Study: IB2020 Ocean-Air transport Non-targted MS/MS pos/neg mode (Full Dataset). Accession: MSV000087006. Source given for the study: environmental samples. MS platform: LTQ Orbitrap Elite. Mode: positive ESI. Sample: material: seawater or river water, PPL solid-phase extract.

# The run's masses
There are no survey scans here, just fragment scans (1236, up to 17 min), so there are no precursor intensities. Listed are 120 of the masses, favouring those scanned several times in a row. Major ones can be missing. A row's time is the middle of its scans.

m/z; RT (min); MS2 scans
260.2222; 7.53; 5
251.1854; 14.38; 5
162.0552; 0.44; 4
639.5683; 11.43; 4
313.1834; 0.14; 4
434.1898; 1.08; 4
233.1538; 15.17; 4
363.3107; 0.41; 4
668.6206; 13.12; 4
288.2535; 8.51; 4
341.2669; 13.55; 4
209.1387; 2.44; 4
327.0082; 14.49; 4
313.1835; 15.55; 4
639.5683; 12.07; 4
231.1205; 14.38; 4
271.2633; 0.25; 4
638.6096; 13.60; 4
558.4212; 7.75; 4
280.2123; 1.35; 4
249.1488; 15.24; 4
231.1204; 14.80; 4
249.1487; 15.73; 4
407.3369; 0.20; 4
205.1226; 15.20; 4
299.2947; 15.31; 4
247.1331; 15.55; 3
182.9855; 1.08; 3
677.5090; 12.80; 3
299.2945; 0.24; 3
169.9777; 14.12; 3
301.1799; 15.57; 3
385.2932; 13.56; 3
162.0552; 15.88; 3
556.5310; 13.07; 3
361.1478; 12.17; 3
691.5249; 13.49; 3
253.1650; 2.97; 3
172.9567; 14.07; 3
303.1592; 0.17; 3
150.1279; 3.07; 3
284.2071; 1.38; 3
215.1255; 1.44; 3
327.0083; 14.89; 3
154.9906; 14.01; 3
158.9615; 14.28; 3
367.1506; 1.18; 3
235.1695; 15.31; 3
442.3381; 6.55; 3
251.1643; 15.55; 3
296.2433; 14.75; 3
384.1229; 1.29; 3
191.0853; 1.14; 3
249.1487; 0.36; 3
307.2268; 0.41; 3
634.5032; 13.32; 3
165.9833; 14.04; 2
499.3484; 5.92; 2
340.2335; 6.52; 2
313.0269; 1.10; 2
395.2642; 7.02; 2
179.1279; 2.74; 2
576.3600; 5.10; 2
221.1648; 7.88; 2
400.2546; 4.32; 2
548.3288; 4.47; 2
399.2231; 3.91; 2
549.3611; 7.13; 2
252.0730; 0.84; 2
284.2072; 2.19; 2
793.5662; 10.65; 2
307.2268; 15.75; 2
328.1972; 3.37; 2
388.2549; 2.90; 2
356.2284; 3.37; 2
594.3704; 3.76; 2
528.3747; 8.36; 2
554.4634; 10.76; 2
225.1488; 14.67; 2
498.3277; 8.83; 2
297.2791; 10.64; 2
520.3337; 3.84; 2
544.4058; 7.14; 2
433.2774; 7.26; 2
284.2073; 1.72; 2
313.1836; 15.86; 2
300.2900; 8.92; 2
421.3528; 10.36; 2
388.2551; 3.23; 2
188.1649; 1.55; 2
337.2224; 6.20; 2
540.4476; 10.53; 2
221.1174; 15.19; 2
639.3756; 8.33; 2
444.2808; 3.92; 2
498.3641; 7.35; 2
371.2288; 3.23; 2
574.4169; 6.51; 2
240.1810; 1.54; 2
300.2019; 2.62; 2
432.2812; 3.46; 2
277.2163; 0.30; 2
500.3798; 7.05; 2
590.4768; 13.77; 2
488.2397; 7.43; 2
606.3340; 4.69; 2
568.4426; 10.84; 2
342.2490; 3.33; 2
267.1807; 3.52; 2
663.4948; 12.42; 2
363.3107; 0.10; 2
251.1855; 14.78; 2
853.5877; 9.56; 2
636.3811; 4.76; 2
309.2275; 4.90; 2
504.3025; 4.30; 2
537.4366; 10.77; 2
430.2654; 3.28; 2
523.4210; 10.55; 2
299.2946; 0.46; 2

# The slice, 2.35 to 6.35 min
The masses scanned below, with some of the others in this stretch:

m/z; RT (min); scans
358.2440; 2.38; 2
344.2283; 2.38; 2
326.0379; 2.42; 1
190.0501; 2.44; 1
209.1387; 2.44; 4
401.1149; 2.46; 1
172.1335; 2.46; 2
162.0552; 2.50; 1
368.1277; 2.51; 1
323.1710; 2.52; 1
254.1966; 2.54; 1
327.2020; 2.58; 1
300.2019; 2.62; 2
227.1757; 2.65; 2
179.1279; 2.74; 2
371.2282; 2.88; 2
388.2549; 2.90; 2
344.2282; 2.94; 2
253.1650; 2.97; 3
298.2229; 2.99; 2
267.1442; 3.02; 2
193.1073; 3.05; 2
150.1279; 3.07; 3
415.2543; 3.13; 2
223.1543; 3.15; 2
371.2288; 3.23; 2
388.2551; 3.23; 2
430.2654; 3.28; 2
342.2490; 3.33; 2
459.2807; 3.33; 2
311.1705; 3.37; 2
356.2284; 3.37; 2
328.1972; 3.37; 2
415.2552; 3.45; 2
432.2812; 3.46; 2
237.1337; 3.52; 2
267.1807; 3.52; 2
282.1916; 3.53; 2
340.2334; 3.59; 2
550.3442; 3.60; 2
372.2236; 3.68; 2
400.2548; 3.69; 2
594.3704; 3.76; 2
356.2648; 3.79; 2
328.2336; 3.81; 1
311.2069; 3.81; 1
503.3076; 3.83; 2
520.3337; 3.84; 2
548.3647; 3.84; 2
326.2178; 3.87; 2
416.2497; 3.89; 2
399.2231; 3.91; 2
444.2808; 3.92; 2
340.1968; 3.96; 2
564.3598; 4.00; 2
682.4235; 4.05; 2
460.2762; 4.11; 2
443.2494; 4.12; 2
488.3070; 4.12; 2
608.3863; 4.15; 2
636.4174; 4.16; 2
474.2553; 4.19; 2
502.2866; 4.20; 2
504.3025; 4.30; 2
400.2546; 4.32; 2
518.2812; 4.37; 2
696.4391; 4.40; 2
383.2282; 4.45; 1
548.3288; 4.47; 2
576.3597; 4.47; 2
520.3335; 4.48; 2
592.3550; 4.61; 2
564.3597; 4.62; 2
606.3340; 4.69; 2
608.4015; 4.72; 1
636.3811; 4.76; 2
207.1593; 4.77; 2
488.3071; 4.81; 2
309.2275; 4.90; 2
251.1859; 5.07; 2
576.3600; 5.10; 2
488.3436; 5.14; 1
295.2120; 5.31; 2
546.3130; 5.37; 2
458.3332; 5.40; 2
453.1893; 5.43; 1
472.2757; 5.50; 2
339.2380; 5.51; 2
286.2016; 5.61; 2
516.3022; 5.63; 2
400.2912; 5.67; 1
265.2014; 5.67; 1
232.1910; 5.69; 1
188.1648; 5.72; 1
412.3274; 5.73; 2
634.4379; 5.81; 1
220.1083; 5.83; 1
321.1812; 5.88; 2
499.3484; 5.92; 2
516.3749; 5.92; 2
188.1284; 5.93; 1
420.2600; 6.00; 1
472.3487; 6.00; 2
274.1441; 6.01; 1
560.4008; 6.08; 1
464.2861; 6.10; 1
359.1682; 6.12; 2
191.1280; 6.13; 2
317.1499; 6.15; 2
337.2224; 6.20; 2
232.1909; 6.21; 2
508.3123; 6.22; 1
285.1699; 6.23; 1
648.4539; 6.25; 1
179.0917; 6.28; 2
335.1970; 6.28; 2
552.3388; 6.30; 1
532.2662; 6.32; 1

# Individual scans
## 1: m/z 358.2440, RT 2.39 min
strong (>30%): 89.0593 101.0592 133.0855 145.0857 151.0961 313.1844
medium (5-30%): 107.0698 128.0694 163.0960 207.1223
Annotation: C15H36NO8+; most likely C15H32O8 as [M+NH4]+. No structure assigned.
Fragment ions:
- 89.0593 = C4H9O2+
- 101.0592 = C5H9O2+
- 107.0698 = C4H11O3+
- 133.0855 = C6H13O3+
- 145.0857 = C7H13O3+
- 151.0961 = C6H15O4+
- 163.0960 = C7H15O4+
- 313.1844 = C13H29O8+ (C2H7N lost)

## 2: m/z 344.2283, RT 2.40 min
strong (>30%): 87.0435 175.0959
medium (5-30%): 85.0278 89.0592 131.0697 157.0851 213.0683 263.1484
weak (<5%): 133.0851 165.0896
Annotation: Likely heptaethylene glycol, OCCOCCOCCOCCOCCOCCOCCO (C14H30O8, [M+NH4]+). Likely class: Organooxygen compounds.
Structure candidates for C14H30O8 [M+NH4]+, most likely first:
- heptaethylene glycol, OCCOCCOCCOCCOCCOCCOCCO (0.79)
- something else (0.21)
Fragment ions:
- 85.0278 = C4H5O2+
- 87.0435 = C4H7O2+
- 89.0592 = C4H9O2+ (piece *CCOCCO)
- 131.0697 = C6H11O3+
- 133.0851 = C6H13O3+ (piece *CCOCCOCCO)
- 157.0851 = C8H13O3+
- 165.0896 = C10H13O2+
- 175.0959 = C8H15O4+
- 263.1484 = C12H23O6+

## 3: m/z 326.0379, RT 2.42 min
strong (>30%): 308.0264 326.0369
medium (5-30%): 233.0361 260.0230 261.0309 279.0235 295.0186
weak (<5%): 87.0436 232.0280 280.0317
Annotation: Likely Urothion, CSc1c(C(O)CO)sc2nc3nc(N)[nH]c(=O)c3nc12 (C11H11N5O3S2, [M+H]+).
Structure candidates for C11H11N5O3S2 [M+H]+, most likely first:
- Urothion, CSc1c(C(O)CO)sc2nc3nc(N)[nH]c(=O)c3nc12 (0.77)
- something else (0.23)
Fragment ions:
- 87.0436 = C4H7O2+
- 232.0280 = C9H6N5OS+ (C2H6O2S lost)
- 233.0361 = C9H7N5OS+•
- 260.0230 = C10H6N5O2S+
- 261.0309 = C10H7N5O2S+•
- 280.0317 = C10H10N5OS2+ (CH2O2 lost)
- 295.0186 = C10H9N5O2S2+•
- 308.0264 = C11H10N5O2S2+ (H2O lost)
- 326.0369 = precursor

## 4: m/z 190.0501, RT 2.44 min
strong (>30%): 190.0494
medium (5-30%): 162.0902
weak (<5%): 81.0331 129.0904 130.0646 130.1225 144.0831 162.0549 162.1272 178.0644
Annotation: Tentative composition C10H8NO3+.

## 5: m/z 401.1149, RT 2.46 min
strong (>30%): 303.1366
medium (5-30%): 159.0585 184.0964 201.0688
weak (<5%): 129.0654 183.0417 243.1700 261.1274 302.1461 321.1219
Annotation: [M+H]+ of C13H25N2O8PS; best candidate, uncertain: S-acetylphosphopantotheine, CC(=O)SCCNC(=O)CCNC(=O)C(O)C(C)(C)COP(=O)(O)O. Likely class: Carboxylic acids and derivatives.
Structure candidates for C13H25N2O8PS [M+H]+, most likely first:
- S-acetylphosphopantotheine, CC(=O)SCCNC(=O)CCNC(=O)C(O)C(C)(C)COP(=O)(O)O (0.63)
- something else (0.37)
Fragment ions:
- 129.0654 = C5H9N2O2+
- 159.0585 = C6H11N2OS+
- 184.0964 = C9H14NO3+
- 201.0688 = C8H13N2O2S+
- 303.1366 = C13H23N2O4S+ (H3PO4 lost)

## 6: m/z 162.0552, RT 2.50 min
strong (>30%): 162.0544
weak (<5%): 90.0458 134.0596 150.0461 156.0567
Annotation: Tentative composition C9H8NO2+.

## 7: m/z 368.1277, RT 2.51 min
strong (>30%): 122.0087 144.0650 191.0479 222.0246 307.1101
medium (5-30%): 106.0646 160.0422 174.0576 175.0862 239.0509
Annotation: C16H22N3O5S+; most likely C16H21N3O5S as [M+H]+. No structure assigned. A better scan would help confirm this.
Structure candidates for C16H21N3O5S [M+H]+, most likely first:
- CC1(C)SC(C(NC(=O)C(N)c2ccccc2)C(=O)O)NC1C(=O)O (0.31)
- something else (0.69)
Fragment ions:
- 106.0646 = C7H8N+
- 122.0087 = C2H4NO5+
- 144.0650 = C6H10NO3+
- 160.0422 = C6H10NO2S+
- 174.0576 = C7H12NO2S+
- 175.0862 = C10H11N2O+
- 239.0509 = C15H11OS+
- 307.1101 = C15H19N2O3S+ (CH3NO2 lost)

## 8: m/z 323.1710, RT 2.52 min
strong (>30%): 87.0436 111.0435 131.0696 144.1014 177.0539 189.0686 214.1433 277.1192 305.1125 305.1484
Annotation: Fragments with one fitting formula: 144.1014 C7H14NO2+, 131.0696 C6H11O3+, 111.0435 C6H7O2+, 87.0436 C4H7O2+. Formula: undetermined. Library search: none.

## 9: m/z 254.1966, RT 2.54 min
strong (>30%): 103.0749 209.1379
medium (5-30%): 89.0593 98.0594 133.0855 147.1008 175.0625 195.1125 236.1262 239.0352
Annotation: C11H28NO5+; most likely C11H24O5 as [M+NH4]+. No structure assigned. Likely class: Organooxygen compounds. A better scan would help confirm this.
Structure candidates for C11H24O5 [M+NH4]+, most likely first:
- 1-[2-[2-(2-ethoxyethoxy)ethoxy]ethoxy]-2-methoxyethane, CCOCCOCCOCCOCCOC (0.15)
- something else (0.85)
Fragment ions:
- 89.0593 = C4H9O2+
- 103.0749 = C5H11O2+
- 133.0855 = C6H13O3+
- 209.1379 = C9H21O5+ (C2H7N lost)

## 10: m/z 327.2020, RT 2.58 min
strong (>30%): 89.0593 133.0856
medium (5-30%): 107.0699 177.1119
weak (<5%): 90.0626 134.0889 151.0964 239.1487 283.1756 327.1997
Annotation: Likely heptaethylene glycol, OCCOCCOCCOCCOCCOCCOCCO or a close isomer (C14H30O8, [M+H]+).
Structure candidates for C14H30O8 [M+H]+, most likely first:
- heptaethylene glycol, OCCOCCOCCOCCOCCOCCOCCO (0.42)
- something else (0.58)
Fragment ions:
- 89.0593 = C4H9O2+
- 107.0699 = C4H11O3+
- 133.0856 = C6H13O3+
- 177.1119 = C8H17O4+
- 327.1997 = precursor

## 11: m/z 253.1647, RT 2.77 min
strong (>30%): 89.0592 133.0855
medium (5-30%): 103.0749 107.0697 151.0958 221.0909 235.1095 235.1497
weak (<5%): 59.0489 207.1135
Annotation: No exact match. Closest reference: Tetraethyleneglycol monobutyl ether, CCCCOCCOCCOCCOCCO ([M+H]+ 251.1853), shifted by +1.9793 (+O -CH2). Likely C11H24O6, observed as [M+H]+. Treat the relationship as a lead only.
Fragment ions:
- 59.0489 = C3H7O+
- 89.0592 = C4H9O2+
- 103.0749 = C5H11O2+
- 107.0697 = C4H11O3+
- 133.0855 = C6H13O3+
- 151.0958 = C6H15O4+

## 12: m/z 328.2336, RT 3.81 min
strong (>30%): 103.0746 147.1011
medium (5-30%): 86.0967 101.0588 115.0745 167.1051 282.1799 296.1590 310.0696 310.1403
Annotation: [M+NH4]+ of C14H30O7; best candidate, uncertain: COCCOCCOCCOCCOCCOCCOC.
Structure candidates for C14H30O7 [M+NH4]+, most likely first:
- COCCOCCOCCOCCOCCOCCOC (0.60)
- something else (0.40)
Fragment ions:
- 101.0588 = C5H9O2+
- 103.0746 = C5H11O2+
- 115.0745 = C6H11O2+
- 147.1011 = C7H15O3+

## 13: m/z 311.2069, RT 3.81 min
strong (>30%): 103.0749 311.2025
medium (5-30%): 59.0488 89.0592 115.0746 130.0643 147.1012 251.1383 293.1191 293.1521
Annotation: Elutes with scan 12, and the two masses fit one molecule, C14H30O7, as [M+NH4]+ there and [M+H]+ here. From this scan alone: Fragments with one fitting formula: 147.1012 C7H15O3+, 130.0643 C9H8N+, 103.0749 C5H11O2+, 89.0592 C4H9O2+, 59.0488 C3H7O+. Candidate ion formulas, none certain: C14H31O7+, score 0.45. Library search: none.

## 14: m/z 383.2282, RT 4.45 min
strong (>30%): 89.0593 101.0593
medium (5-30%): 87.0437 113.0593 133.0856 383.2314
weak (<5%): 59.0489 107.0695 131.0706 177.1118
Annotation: C17H35O9+; most likely C17H34O9 as [M+H]+. No structure assigned.
Fragment ions:
- 87.0437 = C4H7O2+
- 89.0593 = C4H9O2+
- 101.0593 = C5H9O2+
- 113.0593 = C6H9O2+
- 133.0856 = C6H13O3+
- 177.1118 = C8H17O4+

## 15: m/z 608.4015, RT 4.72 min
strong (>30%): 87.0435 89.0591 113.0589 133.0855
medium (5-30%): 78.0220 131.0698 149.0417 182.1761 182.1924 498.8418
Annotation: Fragments with one fitting formula: 133.0855 C6H13O3+, 131.0698 C6H11O3+, 89.0591 C4H9O2+, 87.0435 C4H7O2+. Commonly read as 133.0855 (polyethylene glycol unit), 89.0591 (polyethylene glycol unit), though other structures fit. Formula: undetermined. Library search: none.

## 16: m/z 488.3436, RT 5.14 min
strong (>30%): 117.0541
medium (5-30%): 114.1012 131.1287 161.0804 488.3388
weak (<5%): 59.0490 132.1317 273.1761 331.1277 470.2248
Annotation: C22H50NO10+; most likely C22H46O10 as [M+NH4]+. No structure assigned. A better scan would help confirm this.
Structure candidates for C22H46O10 [M+NH4]+, most likely first:
- COCCOCCOCCOCCOCCOCCOCCOCCOCCOC(C)C (0.08)
- CCCOCCOCCOCCOCCOCCOCCOCCOCCOCCOC (0.07)
- something else (0.85)
Fragment ions:
- 59.0490 = C3H7O+
- 117.0541 = C5H9O3+
- 161.0804 = C7H13O4+
- 488.3388 = precursor

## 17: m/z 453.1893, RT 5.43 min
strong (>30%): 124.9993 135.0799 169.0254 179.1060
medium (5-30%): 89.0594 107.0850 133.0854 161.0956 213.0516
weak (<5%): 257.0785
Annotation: Fragments with one fitting formula: 135.0799 C9H11O+, 133.0854 C6H13O3+, 107.0850 C8H11+, 89.0594 C4H9O2+. Candidate ion formulas, none certain: C24H30NaO7+, score 0.29. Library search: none.

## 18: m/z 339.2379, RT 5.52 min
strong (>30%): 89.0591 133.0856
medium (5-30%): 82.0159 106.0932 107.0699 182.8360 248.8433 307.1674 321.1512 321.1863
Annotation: Fragments with one fitting formula: 133.0856 C6H13O3+, 107.0699 C4H11O3+, 89.0591 C4H9O2+. Commonly read as 133.0856 (polyethylene glycol unit), 89.0591 (polyethylene glycol unit), though other structures fit. Candidate ion formulas, none certain: C16H35O7+, score 0.08. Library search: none.

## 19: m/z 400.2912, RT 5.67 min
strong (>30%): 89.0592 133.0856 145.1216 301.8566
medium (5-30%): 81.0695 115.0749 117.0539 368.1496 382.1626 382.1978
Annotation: [M+NH4]+ of C18H38O8; best candidate, uncertain: CCCCOCCOCCOCCOCCOCCOCCOCCO. Likely class: Organooxygen compounds. A better scan would help confirm this.
Structure candidates for C18H38O8 [M+NH4]+, most likely first:
- CCCCOCCOCCOCCOCCOCCOCCOCCO (0.65)
- something else (0.35)
Fragment ions:
- 81.0695 = C6H9+
- 89.0592 = C4H9O2+
- 115.0749 = C6H11O2+
- 117.0539 = C5H9O3+
- 133.0856 = C6H13O3+
- 145.1216 = C8H17O2+

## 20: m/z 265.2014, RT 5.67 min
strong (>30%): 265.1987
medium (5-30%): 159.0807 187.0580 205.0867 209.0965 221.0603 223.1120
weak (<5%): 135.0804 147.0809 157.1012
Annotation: Composition C13H29O5+; not identified further. A better scan would help confirm this.

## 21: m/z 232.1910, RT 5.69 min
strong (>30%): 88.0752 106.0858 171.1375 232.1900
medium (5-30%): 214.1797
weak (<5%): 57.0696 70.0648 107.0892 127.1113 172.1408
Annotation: Likely N,N-bis(2-hydroxyethyl)octanamide, CCCCCCCC(=O)N(CCO)CCO (C12H25NO3, [M+H]+). Likely class: Fatty Acyls.
Structure candidates for C12H25NO3 [M+H]+, most likely first:
- N,N-bis(2-hydroxyethyl)octanamide, CCCCCCCC(=O)N(CCO)CCO (0.78)
- something else (0.22)
Fragment ions:
- 70.0648 = C4H8N+
- 88.0752 = C4H10NO+
- 106.0858 = C4H12NO2+ (piece *N(CCO)CCO)
- 171.1375 = C10H19O2+ (C2H7NO lost)
- 214.1797 = C12H24NO2+ (H2O lost)
- 232.1900 = precursor

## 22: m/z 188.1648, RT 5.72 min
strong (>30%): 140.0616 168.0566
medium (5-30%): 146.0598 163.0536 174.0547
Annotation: Composition C10H22NO2+; not identified further. A better scan would help confirm this.

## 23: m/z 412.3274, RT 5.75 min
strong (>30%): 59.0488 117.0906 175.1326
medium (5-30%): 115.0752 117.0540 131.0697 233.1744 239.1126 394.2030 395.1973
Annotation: C20H46NO7+; most likely C20H42O7 as [M+NH4]+. No structure assigned. Likely class: Organooxygen compounds. A better scan would help confirm this.
Structure candidates for C20H42O7 [M+NH4]+, most likely first:
- CCOC(C)COC(C)COC(C)COC(C)COC(C)COC(C)CO (0.35)
- CCOCC(C)OCC(C)OCC(C)OCC(C)OCC(C)OCC(C)O (0.22)
- something else (0.43)
Fragment ions:
- 59.0488 = C3H7O+
- 115.0752 = C6H11O2+
- 117.0540 = C5H9O3+
- 117.0906 = C6H13O2+
- 131.0697 = C6H11O3+
- 175.1326 = C9H19O3+

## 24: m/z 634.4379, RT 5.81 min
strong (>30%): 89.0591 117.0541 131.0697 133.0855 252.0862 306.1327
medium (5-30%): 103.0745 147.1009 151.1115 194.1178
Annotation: Composition C29H64NO13+; not identified further. A better scan would help confirm this.
Fragment ions:
- 89.0591 = C4H9O2+
- 103.0745 = C5H11O2+
- 117.0541 = C5H9O3+
- 131.0697 = C6H11O3+
- 133.0855 = C6H13O3+
- 147.1009 = C7H15O3+
- 151.1115 = C10H15O+
- 194.1178 = C11H16NO2+
- 252.0862 = C12H14NO5+
- 306.1327 = C16H20NO5+

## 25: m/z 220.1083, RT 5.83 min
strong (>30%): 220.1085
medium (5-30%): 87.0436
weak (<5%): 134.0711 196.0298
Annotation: C11H14N3O2+; most likely C11H13N3O2 as [M+H]+. No structure assigned.
Fragment ions:
- 87.0436 = C4H7O2+
- 134.0711 = C7H8N3+ (C4H6O2 lost)
- 220.1085 = precursor

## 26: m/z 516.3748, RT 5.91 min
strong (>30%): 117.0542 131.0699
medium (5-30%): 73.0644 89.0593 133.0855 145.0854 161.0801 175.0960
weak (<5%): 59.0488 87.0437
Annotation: C24H54NO10+; most likely C24H50O10 as [M+NH4]+. No structure assigned. Likely class: Organooxygen compounds.
Fragment ions:
- 59.0488 = C3H7O+
- 73.0644 = C4H9O+
- 87.0437 = C4H7O2+
- 89.0593 = C4H9O2+
- 117.0542 = C5H9O3+
- 131.0699 = C6H11O3+
- 133.0855 = C6H13O3+
- 145.0854 = C7H13O3+
- 161.0801 = C7H13O4+
- 175.0960 = C8H15O4+

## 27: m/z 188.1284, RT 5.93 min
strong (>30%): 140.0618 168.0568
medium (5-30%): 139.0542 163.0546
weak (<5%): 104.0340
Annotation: Tentative composition C9H18NO3+. A better scan would help confirm this.

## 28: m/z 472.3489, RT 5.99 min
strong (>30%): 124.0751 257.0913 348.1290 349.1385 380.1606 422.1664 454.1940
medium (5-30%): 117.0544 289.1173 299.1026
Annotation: Composition C22H50NO9+; not identified further. A better scan would help confirm this.

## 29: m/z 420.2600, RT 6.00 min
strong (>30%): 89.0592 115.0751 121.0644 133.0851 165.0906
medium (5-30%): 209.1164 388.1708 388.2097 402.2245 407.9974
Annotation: Likely OCCOCCOCCOCCOCCOCCOCCOc1ccccc1 (C20H34O8, [M+NH4]+).
Structure candidates for C20H34O8 [M+NH4]+, most likely first:
- OCCOCCOCCOCCOCCOCCOCCOc1ccccc1 (0.72)
- something else (0.28)
Fragment ions:
- 89.0592 = C4H9O2+ (piece *CCOCCO)
- 115.0751 = C6H11O2+
- 121.0644 = C8H9O+ (piece *CCOc1ccccc1)
- 133.0851 = C6H13O3+ (piece *CCOCCOCCO)
- 165.0906 = C10H13O2+ (piece *CCOCCOc1ccccc1)
- 209.1164 = C12H17O3+ (piece *CCOCCOCCOc1ccccc1)
- 402.2245 = C20H34O8+•

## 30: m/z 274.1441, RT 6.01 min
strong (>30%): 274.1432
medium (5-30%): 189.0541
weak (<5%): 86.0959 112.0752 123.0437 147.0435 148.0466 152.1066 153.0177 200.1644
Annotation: [M+H]+ of C16H19NO3; best candidate, uncertain: O=C(C=CC=Cc1ccc(O)c(O)c1)N1CCCCC1.
Structure candidates for C16H19NO3 [M+H]+, most likely first:
- O=C(C=CC=Cc1ccc(O)c(O)c1)N1CCCCC1 (0.62)
- something else (0.38)
Fragment ions:
- 86.0959 = C5H12N+
- 112.0752 = C6H10NO+
- 123.0437 = C7H7O2+
- 147.0435 = C9H7O2+
- 152.1066 = C9H14NO+
- 189.0541 = C11H9O3+ (C5H11N lost)
- 274.1432 = precursor

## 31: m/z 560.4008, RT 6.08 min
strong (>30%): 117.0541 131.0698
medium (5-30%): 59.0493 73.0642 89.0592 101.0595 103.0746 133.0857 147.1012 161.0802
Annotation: C26H58NO11+; most likely C26H54O11 as [M+NH4]+. No structure assigned.
Fragment ions:
- 59.0493 = C3H7O+
- 73.0642 = C4H9O+
- 89.0592 = C4H9O2+
- 101.0595 = C5H9O2+
- 103.0746 = C5H11O2+
- 117.0541 = C5H9O3+
- 131.0698 = C6H11O3+
- 133.0857 = C6H13O3+
- 147.1012 = C7H15O3+
- 161.0802 = C7H13O4+

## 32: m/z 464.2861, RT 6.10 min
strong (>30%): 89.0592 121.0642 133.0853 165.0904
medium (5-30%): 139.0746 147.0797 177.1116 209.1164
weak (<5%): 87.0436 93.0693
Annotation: [M+NH4]+ of C22H38O9; best candidate, uncertain: OCCOCCOCCOCCOCCOCCOCCOCCOc1ccccc1. Likely class: Phenol ethers.
Structure candidates for C22H38O9 [M+NH4]+, most likely first:
- OCCOCCOCCOCCOCCOCCOCCOCCOc1ccccc1 (0.67)
- something else (0.33)
Fragment ions:
- 87.0436 = C4H7O2+
- 89.0592 = C4H9O2+
- 93.0693 = C7H9+
- 121.0642 = C8H9O+
- 133.0853 = C6H13O3+
- 139.0746 = C8H11O2+
- 147.0797 = C10H11O+
- 165.0904 = C10H13O2+
- 177.1116 = C8H17O4+
- 209.1164 = C12H17O3+

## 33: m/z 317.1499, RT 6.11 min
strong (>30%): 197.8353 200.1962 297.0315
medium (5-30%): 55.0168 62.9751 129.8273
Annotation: Tentative composition C17H21N2O4+. A better scan would help confirm this.

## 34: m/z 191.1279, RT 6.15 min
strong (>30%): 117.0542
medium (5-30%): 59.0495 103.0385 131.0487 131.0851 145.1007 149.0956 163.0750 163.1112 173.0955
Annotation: Composition C9H19O4+; not identified further. This ion alone may not settle the call.
Fragment ions:
- 59.0495 = C3H7O+
- 103.0385 = C4H7O3+ (C5H12O lost)
- 117.0542 = C5H9O3+ (C4H10O lost)

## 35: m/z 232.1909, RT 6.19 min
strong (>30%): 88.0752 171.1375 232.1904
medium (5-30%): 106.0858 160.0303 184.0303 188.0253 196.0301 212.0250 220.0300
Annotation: C12H26NO3+; most likely C12H25NO3 as [M+H]+. No structure assigned. A better scan would help confirm this.
Structure candidates for C12H25NO3 [M+H]+, most likely first:
- N,N-bis(2-hydroxyethyl)octanamide, CCCCCCCC(=O)N(CCO)CCO (0.35)
- something else (0.65)
Fragment ions:
- 88.0752 = C4H10NO+
- 106.0858 = C4H12NO2+
- 171.1375 = C10H19O2+ (C2H7NO lost)
- 232.1904 = precursor

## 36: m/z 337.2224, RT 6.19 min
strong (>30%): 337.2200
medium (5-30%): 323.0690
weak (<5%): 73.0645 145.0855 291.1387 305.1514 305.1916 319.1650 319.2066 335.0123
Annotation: Fragments with one fitting formula: 145.0855 C7H13O3+, 73.0645 C4H9O+. Formula: undetermined. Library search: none.

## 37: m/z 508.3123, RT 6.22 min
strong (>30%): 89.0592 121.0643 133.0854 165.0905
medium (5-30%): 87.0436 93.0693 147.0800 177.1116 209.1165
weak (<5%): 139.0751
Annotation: Likely OCCOCCOCCOCCOCCOCCOCCOCCOCCOc1ccccc1 (C24H42O10, [M+NH4]+). Likely class: Phenol ethers.
Structure candidates for C24H42O10 [M+NH4]+, most likely first:
- OCCOCCOCCOCCOCCOCCOCCOCCOCCOc1ccccc1 (0.76)
- something else (0.24)
Fragment ions:
- 87.0436 = C4H7O2+
- 89.0592 = C4H9O2+ (piece *CCOCCO)
- 93.0693 = C7H9+
- 121.0643 = C8H9O+ (piece *CCOc1ccccc1)
- 133.0854 = C6H13O3+ (piece *CCOCCOCCO)
- 139.0751 = C8H11O2+ (piece *OCCOc1ccccc1)
- 147.0800 = C10H11O+
- 165.0905 = C10H13O2+ (piece *CCOCCOc1ccccc1)
- 177.1116 = C8H17O4+ (piece *CCOCCOCCOCCO)
- 209.1165 = C12H17O3+ (piece *CCOCCOCCOc1ccccc1)

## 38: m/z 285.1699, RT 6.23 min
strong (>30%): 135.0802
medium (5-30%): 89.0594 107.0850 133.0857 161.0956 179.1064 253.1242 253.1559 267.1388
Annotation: C15H25O5+; most likely C15H24O5 as [M+H]+. No structure assigned. Likely class: Phenol ethers.
Structure candidates for C15H24O5 [M+H]+, most likely first:
- CC1=CC2OCCOCCOCCOCCOC2C=C1 (0.14)
- 2-[2-[2-[2-(3-methylphenoxy)ethoxy]ethoxy]ethoxy]ethanol, Cc1cccc(OCCOCCOCCOCCO)c1 (0.11)
- 2-[2-[2-[2-(4-methylphenoxy)ethoxy]ethoxy]ethoxy]ethanol, Cc1ccc(OCCOCCOCCOCCO)cc1 (0.11)
- something else (0.64)
Fragment ions:
- 89.0594 = C4H9O2+
- 107.0850 = C8H11+
- 133.0857 = C6H13O3+
- 135.0802 = C9H11O+
- 179.1064 = C11H15O2+

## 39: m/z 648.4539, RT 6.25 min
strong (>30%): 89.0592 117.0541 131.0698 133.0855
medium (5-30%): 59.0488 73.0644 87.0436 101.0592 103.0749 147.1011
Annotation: C30H66NO13+; most likely C30H62O13 as [M+NH4]+. No structure assigned. Likely class: Organooxygen compounds.
Fragment ions:
- 59.0488 = C3H7O+
- 73.0644 = C4H9O+
- 87.0436 = C4H7O2+
- 89.0592 = C4H9O2+
- 101.0592 = C5H9O2+
- 103.0749 = C5H11O2+
- 117.0541 = C5H9O3+
- 131.0698 = C6H11O3+
- 133.0855 = C6H13O3+
- 147.1011 = C7H15O3+

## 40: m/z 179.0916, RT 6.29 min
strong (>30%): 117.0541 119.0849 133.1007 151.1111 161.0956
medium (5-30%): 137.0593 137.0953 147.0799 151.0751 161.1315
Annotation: Fragments with one fitting formula: 133.1007 C10H13+, 119.0849 C9H11+, 117.0541 C5H9O3+. Formula: undetermined. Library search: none.

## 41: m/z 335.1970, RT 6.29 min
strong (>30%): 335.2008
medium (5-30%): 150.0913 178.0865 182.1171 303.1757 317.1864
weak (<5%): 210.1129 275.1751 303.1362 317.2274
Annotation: Precursor loses C2H4O2 to 275.1751. Fragments with one fitting formula: 150.0913 C9H12NO+. Formula: undetermined. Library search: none.

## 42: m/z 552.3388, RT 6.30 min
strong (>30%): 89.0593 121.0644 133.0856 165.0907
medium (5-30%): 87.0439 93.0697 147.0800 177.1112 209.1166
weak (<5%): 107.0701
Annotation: Likely OCCOCCOCCOCCOCCOCCOCCOCCOCCOCCOc1ccccc1 (C26H46O11, [M+NH4]+). Likely class: Phenol ethers.
Structure candidates for C26H46O11 [M+NH4]+, most likely first:
- OCCOCCOCCOCCOCCOCCOCCOCCOCCOCCOc1ccccc1 (0.74)
- something else (0.26)
Fragment ions:
- 87.0439 = C4H7O2+
- 89.0593 = C4H9O2+ (piece *CCOCCO)
- 93.0697 = C7H9+
- 107.0701 = C4H11O3+ (piece *OCCOCCO)
- 121.0644 = C8H9O+ (piece *CCOc1ccccc1)
- 133.0856 = C6H13O3+ (piece *CCOCCOCCO)
- 147.0800 = C10H11O+
- 165.0907 = C10H13O2+ (piece *CCOCCOc1ccccc1)
- 177.1112 = C8H17O4+ (piece *CCOCCOCCOCCO)
- 209.1166 = C12H17O3+ (piece *CCOCCOCCOc1ccccc1)

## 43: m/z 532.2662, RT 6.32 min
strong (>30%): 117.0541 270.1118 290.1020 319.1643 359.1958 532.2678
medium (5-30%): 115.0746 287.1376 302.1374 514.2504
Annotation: Fragments with one fitting formula: 117.0541 C5H9O3+. Candidate ion formulas, none certain: C27H38N3O8+, score 0.12. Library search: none.

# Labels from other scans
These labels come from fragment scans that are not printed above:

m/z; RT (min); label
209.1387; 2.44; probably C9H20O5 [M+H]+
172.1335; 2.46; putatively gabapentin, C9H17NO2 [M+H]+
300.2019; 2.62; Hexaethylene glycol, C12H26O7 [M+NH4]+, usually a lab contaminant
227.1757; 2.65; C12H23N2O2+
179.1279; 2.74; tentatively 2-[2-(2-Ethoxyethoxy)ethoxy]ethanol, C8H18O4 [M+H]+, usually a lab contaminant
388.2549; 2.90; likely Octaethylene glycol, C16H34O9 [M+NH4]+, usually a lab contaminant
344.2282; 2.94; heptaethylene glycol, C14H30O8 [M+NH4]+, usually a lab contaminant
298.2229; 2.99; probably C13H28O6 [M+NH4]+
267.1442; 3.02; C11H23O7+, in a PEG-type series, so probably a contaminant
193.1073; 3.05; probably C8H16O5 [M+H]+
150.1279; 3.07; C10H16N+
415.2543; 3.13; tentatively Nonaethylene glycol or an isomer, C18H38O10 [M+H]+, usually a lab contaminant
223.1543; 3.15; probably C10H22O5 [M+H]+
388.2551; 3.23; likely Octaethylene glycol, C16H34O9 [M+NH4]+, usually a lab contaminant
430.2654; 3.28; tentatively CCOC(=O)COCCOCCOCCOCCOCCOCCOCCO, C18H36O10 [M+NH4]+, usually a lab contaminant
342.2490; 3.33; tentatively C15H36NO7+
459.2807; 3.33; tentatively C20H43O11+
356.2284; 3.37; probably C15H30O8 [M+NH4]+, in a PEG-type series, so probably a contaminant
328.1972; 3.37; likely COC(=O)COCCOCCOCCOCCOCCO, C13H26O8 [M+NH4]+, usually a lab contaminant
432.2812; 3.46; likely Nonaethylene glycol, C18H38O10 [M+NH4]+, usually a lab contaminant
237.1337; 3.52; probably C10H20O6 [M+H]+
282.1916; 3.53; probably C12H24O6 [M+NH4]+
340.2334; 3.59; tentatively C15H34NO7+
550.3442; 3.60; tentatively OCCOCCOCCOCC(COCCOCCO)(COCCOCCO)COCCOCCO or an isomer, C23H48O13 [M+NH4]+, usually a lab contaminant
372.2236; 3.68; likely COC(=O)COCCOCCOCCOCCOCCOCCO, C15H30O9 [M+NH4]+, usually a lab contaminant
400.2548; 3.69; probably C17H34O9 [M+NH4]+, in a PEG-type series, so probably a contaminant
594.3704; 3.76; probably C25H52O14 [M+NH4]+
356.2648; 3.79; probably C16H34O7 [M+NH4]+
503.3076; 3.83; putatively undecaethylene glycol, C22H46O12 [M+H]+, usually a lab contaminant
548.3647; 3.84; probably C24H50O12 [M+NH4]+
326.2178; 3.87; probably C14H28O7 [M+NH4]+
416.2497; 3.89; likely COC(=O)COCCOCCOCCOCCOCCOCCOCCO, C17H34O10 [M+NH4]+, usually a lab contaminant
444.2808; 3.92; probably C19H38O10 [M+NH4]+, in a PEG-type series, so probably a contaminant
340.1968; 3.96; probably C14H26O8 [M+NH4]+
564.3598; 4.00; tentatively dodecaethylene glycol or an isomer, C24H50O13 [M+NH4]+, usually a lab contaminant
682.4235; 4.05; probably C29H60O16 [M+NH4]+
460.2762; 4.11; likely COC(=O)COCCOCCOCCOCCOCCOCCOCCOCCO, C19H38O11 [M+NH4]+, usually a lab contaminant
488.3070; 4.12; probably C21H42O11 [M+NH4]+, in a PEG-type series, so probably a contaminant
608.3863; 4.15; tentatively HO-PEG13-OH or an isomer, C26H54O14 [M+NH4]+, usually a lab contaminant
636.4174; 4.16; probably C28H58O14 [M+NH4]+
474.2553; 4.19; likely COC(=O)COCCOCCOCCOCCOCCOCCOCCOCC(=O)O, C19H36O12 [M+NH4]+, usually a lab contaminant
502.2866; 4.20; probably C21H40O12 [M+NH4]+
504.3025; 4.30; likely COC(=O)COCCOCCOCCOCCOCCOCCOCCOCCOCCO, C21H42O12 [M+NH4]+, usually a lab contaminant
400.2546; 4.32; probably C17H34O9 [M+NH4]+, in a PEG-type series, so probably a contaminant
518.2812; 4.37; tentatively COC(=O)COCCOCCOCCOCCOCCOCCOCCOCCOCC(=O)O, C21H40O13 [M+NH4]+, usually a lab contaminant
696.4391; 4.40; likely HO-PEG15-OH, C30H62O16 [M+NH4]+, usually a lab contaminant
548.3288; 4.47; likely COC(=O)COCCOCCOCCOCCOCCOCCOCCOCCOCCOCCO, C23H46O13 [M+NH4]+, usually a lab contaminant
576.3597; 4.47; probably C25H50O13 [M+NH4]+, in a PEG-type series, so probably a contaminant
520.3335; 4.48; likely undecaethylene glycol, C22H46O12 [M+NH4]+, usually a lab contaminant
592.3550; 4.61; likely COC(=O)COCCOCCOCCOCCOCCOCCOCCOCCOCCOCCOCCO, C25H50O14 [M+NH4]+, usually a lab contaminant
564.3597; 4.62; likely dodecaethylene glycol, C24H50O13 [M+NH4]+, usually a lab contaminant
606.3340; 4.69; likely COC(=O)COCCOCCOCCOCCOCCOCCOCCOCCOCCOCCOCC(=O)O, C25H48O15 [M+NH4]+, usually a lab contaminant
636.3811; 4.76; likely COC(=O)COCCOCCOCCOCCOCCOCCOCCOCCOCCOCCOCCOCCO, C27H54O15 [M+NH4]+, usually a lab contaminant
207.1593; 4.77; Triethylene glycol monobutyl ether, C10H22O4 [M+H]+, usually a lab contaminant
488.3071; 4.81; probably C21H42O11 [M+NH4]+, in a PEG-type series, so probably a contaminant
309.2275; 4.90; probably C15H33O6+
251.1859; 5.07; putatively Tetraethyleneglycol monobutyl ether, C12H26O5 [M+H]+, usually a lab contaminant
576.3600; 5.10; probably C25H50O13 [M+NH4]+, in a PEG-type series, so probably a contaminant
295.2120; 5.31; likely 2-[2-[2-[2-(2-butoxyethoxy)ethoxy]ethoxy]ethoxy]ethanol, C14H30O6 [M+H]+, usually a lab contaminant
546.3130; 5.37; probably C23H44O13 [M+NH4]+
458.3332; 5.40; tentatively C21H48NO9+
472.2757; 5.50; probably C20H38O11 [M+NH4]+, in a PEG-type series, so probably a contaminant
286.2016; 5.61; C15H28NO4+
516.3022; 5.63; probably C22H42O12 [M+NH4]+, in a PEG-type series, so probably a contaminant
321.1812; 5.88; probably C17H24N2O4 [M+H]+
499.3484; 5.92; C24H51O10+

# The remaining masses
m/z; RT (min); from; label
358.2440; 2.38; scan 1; probably C15H32O8 [M+NH4]+
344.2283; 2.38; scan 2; likely heptaethylene glycol, C14H30O8 [M+NH4]+, usually a lab contaminant
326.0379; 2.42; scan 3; likely Urothion, C11H11N5O3S2 [M+H]+
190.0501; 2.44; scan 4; tentatively C10H8NO3+
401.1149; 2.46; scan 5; tentatively S-acetylphosphopantotheine, C13H25N2O8PS [M+H]+
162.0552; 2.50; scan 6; tentatively C9H8NO2+
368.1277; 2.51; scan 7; probably C16H21N3O5S [M+H]+
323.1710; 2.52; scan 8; no label
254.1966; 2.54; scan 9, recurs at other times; probably C11H24O5 [M+NH4]+ (perhaps background, or a peak's tail)
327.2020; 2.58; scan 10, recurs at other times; likely heptaethylene glycol or an isomer, C14H30O8 [M+H]+, usually a lab contaminant (perhaps background, or a peak's tail)
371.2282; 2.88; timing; probably [M+H]+ of the molecule that gives 388.2549 (likely Octaethylene glycol), usually a lab contaminant
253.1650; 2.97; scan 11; probably C11H24O6 [M+H]+
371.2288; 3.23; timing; probably [M+H]+ of the molecule that gives 388.2551 (likely Octaethylene glycol), usually a lab contaminant
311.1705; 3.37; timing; probably [M+H]+ of the molecule that gives 328.1972 (likely COC(=O)COCCOCCOCCOCCOCCO), usually a lab contaminant
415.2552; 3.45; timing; probably [M+H]+ of the molecule that gives 432.2812 (likely Nonaethylene glycol), usually a lab contaminant
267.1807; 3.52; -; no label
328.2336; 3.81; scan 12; tentatively COCCOCCOCCOCCOCCOCCOC, C14H30O7 [M+NH4]+, usually a lab contaminant
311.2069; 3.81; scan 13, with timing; probably [M+H]+ of the molecule that gives 328.2336 (tentatively COCCOCCOCCOCCOCCOCCOC), usually a lab contaminant
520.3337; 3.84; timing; probably [M+NH4]+ of the molecule that gives 503.3076 (putatively undecaethylene glycol), usually a lab contaminant
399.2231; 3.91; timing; probably [M+H]+ of the molecule that gives 416.2497 (likely COC(=O)COCCOCCOCCOCCOCCOCCOCCO), usually a lab contaminant
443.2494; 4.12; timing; probably [M+H]+ of the molecule that gives 460.2762 (likely COC(=O)COCCOCCOCCOCCOCCOCCOCCOCCO), usually a lab contaminant
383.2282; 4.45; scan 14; probably C17H34O9 [M+H]+
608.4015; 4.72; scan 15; no label
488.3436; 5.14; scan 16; probably C22H46O10 [M+NH4]+
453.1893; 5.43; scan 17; no label
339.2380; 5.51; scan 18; no label
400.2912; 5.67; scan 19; tentatively CCCCOCCOCCOCCOCCOCCOCCOCCO, C18H38O8 [M+NH4]+, usually a lab contaminant
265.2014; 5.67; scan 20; probably C13H29O5+
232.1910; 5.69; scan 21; likely N,N-bis(2-hydroxyethyl)octanamide, C12H25NO3 [M+H]+, usually a lab contaminant
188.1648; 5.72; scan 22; probably C10H22NO2+
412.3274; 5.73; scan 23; probably C20H42O7 [M+NH4]+
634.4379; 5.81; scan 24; probably C29H64NO13+
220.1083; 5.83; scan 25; probably C11H13N3O2 [M+H]+
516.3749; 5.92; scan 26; probably C24H50O10 [M+NH4]+
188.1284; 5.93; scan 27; tentatively C9H18NO3+
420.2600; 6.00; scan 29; likely OCCOCCOCCOCCOCCOCCOCCOc1ccccc1, C20H34O8 [M+NH4]+, usually a lab contaminant
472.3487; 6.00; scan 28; probably C22H50NO9+
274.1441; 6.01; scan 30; tentatively O=C(C=CC=Cc1ccc(O)c(O)c1)N1CCCCC1, C16H19NO3 [M+H]+
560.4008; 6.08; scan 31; probably C26H54O11 [M+NH4]+
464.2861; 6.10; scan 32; tentatively OCCOCCOCCOCCOCCOCCOCCOCCOc1ccccc1, C22H38O9 [M+NH4]+, usually a lab contaminant
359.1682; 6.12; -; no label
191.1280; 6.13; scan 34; probably C9H19O4+
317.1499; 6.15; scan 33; tentatively C17H21N2O4+
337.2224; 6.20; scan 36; no label
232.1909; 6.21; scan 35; probably C12H25NO3 [M+H]+
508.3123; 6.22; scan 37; likely OCCOCCOCCOCCOCCOCCOCCOCCOCCOc1ccccc1, C24H42O10 [M+NH4]+, usually a lab contaminant
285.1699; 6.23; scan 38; probably C15H24O5 [M+H]+
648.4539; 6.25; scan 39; probably C30H62O13 [M+NH4]+
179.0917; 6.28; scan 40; no label
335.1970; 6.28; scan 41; no label
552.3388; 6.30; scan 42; likely OCCOCCOCCOCCOCCOCCOCCOCCOCCOCCOc1ccccc1, C26H46O11 [M+NH4]+, usually a lab contaminant
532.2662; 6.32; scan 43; no label

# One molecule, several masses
- At 2.90 min, 2 masses probably come from one molecule, likely Octaethylene glycol (C16H34O9), usually a lab contaminant: 388.2549 [M+NH4]+ and 371.2282 [M+H]+.
- At 3.23 min, 2 masses probably come from one molecule, likely Octaethylene glycol (C16H34O9), usually a lab contaminant: 388.2551 [M+NH4]+ and 371.2288 [M+H]+.
- At 3.37 min, 2 masses probably come from one molecule, likely COC(=O)COCCOCCOCCOCCOCCO (C13H26O8), usually a lab contaminant: 328.1972 [M+NH4]+ and 311.1705 [M+H]+.
- At 3.46 min, 2 masses probably come from one molecule, likely Nonaethylene glycol (C18H38O10), usually a lab contaminant: 432.2812 [M+NH4]+ and 415.2552 [M+H]+.
- At 3.81 min, 2 masses probably come from one molecule, tentatively COCCOCCOCCOCCOCCOCCOC (C14H30O7), usually a lab contaminant: 328.2336 [M+NH4]+ and 311.2069 [M+H]+.
- At 3.83 min, 2 masses probably come from one molecule, putatively undecaethylene glycol (C22H46O12), usually a lab contaminant: 503.3076 [M+H]+ and 520.3337 [M+NH4]+.
- At 3.89 min, 2 masses probably come from one molecule, likely COC(=O)COCCOCCOCCOCCOCCOCCOCCO (C17H34O10), usually a lab contaminant: 416.2497 [M+NH4]+ and 399.2231 [M+H]+.
- At 4.11 min, 2 masses probably come from one molecule, likely COC(=O)COCCOCCOCCOCCOCCOCCOCCOCCO (C19H38O11), usually a lab contaminant: 460.2762 [M+NH4]+ and 443.2494 [M+H]+.